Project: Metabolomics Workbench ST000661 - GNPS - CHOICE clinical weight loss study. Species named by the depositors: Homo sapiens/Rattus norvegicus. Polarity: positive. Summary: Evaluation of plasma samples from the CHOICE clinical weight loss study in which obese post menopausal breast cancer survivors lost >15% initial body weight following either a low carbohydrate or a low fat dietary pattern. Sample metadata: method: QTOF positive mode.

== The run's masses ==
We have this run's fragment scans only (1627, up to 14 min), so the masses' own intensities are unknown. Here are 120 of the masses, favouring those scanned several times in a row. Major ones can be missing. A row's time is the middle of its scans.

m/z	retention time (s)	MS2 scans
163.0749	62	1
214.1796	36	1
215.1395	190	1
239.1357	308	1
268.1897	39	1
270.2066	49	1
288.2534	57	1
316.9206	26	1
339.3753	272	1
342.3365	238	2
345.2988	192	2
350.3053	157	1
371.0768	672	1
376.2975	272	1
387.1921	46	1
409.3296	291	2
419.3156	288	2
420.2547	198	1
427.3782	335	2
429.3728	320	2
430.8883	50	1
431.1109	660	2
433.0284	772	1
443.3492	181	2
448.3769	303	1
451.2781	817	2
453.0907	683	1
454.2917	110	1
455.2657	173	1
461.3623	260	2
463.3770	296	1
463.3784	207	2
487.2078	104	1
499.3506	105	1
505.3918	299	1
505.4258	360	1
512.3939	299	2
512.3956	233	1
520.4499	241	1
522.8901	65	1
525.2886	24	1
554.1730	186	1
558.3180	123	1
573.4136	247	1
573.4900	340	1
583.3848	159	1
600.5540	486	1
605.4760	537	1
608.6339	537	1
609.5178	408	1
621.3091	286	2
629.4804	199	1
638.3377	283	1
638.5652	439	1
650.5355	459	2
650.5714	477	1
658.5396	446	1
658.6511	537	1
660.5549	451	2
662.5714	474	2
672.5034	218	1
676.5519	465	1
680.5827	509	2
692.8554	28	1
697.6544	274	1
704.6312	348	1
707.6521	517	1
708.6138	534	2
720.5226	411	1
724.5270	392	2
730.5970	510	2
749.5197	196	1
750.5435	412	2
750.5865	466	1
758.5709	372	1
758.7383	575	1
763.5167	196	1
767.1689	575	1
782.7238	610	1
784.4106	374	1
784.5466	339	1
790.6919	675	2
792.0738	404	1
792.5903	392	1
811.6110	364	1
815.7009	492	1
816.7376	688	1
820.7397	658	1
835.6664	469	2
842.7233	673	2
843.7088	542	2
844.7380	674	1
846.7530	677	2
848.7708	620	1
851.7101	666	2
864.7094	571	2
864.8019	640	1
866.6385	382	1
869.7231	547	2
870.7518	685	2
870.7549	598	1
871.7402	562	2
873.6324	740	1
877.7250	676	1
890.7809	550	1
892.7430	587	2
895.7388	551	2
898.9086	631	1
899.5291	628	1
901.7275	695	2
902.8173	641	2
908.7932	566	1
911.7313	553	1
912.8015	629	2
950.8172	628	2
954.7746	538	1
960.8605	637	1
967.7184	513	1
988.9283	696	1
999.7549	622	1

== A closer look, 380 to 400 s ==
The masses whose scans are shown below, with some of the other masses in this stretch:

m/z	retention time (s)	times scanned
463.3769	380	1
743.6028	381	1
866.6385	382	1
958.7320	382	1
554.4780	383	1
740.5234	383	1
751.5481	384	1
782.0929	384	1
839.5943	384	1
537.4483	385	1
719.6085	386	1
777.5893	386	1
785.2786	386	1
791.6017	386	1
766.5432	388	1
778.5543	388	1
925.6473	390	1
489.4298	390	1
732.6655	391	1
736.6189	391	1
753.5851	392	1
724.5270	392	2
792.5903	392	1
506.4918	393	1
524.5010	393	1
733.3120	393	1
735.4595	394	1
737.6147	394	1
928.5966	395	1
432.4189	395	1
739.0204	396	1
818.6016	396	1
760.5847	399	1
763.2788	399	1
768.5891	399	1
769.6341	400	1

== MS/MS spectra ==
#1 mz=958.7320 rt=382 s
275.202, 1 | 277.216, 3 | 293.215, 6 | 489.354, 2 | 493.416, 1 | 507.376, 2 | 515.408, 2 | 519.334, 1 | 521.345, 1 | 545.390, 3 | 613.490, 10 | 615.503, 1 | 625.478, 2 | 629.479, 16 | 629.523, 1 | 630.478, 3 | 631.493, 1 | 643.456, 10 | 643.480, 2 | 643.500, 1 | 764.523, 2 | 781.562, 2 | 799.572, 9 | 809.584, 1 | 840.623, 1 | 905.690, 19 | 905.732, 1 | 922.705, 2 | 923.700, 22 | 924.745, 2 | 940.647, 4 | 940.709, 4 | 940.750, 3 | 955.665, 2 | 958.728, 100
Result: Losses from the precursor: H2S to 924.745, H2O + NH3 to 923.700. No confident formula. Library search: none. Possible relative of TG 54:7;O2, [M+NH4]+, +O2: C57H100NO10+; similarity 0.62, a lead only.

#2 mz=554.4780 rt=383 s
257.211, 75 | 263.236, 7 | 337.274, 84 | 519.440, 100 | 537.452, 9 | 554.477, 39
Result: Level 3: DG 12:0_18:2 | C33H60O5 | [M+NH4]+.
Peak assignments:
- 554.477 C33H64NO5+ precursor
- 537.452 C33H61O5+
- 519.440 C33H59O4+
- 337.274 C21H37O3+
- 263.236 C18H31O+
- 257.211 C15H29O3+

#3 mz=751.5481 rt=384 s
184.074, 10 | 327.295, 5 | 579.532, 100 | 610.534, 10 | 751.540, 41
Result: The ion is C40H80O10P+. Likely class: Glycerophospholipids.
Peak assignments:
- 751.540 C40H80O10P+ precursor
- 579.532 C37H71O4+

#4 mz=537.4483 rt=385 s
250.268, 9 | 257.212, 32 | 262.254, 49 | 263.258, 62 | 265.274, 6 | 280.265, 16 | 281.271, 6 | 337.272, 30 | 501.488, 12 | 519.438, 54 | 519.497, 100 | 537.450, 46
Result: Elutes with scan 2, and the two masses fit one molecule, C33H60O5, as [M+NH4]+ there and [M+H]+ here. So this ion is probably C33H61O5+.

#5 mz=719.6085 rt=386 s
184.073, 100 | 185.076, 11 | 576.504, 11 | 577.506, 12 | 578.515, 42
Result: SM 35:0;O2, C40H83N2O6P, [M+H]+; sphingomyelin by its class-specific fragments.
Peak assignments:
- 577.506 C32H70N2O4P+
- 184.073 C5H15NO4P+

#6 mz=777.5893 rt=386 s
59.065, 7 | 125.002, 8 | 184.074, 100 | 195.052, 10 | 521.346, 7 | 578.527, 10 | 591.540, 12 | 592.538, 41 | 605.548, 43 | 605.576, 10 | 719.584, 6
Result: Ion C45H82N2O6P+, likely [M+H]+ of C45H81N2O6P; structure open.
Peak assignments:
- 719.584 C43H80N2O4P+
- 195.052 C5H12N2O4P+
- 184.074 C5H15NO4P+

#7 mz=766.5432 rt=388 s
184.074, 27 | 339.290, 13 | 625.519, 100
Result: The ion is C43H77NO8P+. Likely class: Glycerophospholipids.
Peak assignments:
- 625.519 C41H69O4+
- 339.290 C21H39O3+
- 184.074 C5H15NO4P+

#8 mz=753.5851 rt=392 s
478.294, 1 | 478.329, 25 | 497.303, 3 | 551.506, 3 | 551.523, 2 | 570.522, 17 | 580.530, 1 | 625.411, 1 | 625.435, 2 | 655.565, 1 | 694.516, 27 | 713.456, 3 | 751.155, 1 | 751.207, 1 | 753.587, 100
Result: Likely the lipid SM 36:1;O2 (C41H83N2O6P, [M+Na]+). A better scan would help confirm this.
Peak assignments:
- 753.587 C41H83N2NaO6P+ precursor
- 694.516 C38H74NNaO6P+
- 625.435 C32H63N2NaO6P+
- 497.303 C25H47NaO6P+

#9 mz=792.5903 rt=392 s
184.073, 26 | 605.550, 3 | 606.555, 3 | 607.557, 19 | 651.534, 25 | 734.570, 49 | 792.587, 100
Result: Lipid: PC O-38:6 (C46H82NO7P, [M+H]+).
Peak assignments:
- 792.587 C46H83NO7P+ precursor
- 605.550 C39H73O4+
- 184.073 C5H15NO4P+

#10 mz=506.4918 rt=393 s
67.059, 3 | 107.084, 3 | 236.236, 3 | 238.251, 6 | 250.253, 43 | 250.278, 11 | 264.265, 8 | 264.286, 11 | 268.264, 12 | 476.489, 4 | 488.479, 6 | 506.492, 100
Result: Tentatively the lipid Cer 33:1;O2 (C33H65NO3, [M+H-H2O]+). A better scan would help confirm this.
Peak assignments:
- 506.492 C33H64NO2+ precursor
- 268.264 C17H34NO+
- 250.253 C17H32N+

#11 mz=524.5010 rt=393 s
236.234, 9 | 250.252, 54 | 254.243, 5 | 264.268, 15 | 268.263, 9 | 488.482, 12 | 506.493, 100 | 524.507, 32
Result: Appears at about the same time as scan 10, and together they fit one molecule, C33H65NO3, as [M+H-H2O]+ there and [M+H]+ here. Tentatively the lipid Cer 33:1;O2 (C33H65NO3, [M+H]+).
Peak assignments:
- 524.507 C33H66NO3+ precursor
- 506.493 C33H64NO2+
- 488.482 C33H62NO+
- 268.263 C17H34NO+
- 264.268 C18H34N+
- 250.252 C17H32N+

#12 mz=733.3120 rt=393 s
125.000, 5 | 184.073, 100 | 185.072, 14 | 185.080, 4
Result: Formula only (level 4): ion C24H54N4O19P+; adduct uncertain.
Peak assignments:
- 184.073 C5H15NO4P+
- 125.000 C2H6O4P+

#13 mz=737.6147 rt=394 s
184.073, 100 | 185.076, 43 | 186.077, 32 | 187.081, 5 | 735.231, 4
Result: Tentatively the lipid PC O-32:0 (C40H82NO7P, [M+NH4]+).
Peak assignments:
- 184.073 C5H15NO4P+

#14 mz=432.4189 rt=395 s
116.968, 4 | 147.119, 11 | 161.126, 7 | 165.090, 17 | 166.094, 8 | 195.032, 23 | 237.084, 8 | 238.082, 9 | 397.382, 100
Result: Losses from the precursor: H2O + NH3 to 397.382. Candidate ion formulas, none certain: C29H54NO+ 0.08. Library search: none.

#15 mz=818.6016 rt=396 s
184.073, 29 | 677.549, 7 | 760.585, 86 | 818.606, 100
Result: Ion formula probably C48H85NO7P+. A better scan would help confirm this.

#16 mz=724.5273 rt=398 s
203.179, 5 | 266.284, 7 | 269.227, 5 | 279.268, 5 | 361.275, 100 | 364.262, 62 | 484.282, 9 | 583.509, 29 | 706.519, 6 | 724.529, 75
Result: Tentatively the lipid PE O-36:5 (C41H74NO7P, [M+H]+).
Peak assignments:
- 724.529 C41H75NO7P+ precursor
- 706.519 C41H73NO6P+
- 583.509 C39H67O3+
- 484.282 C25H43NO6P+
- 361.275 C23H37O3+
- 279.268 C19H35O+
- 269.227 C20H29+
- 266.284 C18H36N+
- 203.179 C15H23+

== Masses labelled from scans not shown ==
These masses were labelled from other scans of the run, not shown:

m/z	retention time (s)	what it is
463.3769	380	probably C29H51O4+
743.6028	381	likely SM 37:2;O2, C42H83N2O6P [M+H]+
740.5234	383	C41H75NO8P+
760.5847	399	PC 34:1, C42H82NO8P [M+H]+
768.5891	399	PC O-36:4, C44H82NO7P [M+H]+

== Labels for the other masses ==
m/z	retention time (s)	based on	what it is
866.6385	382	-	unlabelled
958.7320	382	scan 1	unlabelled
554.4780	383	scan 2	DG 12:0_18:2, C33H60O5 [M+NH4]+
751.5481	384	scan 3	C40H80O10P+
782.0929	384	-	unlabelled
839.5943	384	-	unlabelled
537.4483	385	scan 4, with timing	probably [M+H]+ of the molecule that gives 554.4780 (DG 12:0_18:2)
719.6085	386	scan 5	SM 35:0;O2, C40H83N2O6P [M+H]+
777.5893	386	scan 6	probably C45H81N2O6P [M+H]+
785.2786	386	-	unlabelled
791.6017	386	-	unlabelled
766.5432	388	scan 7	C43H77NO8P+
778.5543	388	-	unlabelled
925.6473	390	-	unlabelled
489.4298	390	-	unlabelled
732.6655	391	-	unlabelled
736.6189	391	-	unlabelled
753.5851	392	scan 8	likely SM 36:1;O2, C41H83N2O6P [M+Na]+
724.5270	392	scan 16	tentatively PE O-36:5, C41H74NO7P [M+H]+
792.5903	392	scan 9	PC O-38:6, C46H82NO7P [M+H]+
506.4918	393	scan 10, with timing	probably [M+H-H2O]+ of the molecule that gives 524.5010 (tentatively Cer 33:1;O2)
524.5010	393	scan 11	tentatively Cer 33:1;O2, C33H65NO3 [M+H]+
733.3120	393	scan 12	C24H54N4O19P+
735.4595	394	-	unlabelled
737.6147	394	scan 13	tentatively PC O-32:0, C40H82NO7P [M+NH4]+
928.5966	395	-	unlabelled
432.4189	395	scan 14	unlabelled
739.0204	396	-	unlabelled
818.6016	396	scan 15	tentatively C48H85NO7P+
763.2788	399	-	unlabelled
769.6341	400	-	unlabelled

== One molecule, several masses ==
- At 383 s, 2 masses probably come from one molecule, DG 12:0_18:2 (C33H60O5): 554.4780 [M+NH4]+ and 537.4483 [M+H]+.
- At 393 s, 2 masses probably come from one molecule, tentatively Cer 33:1;O2 (C33H65NO3): 524.5010 [M+H]+ and 506.4918 [M+H-H2O]+.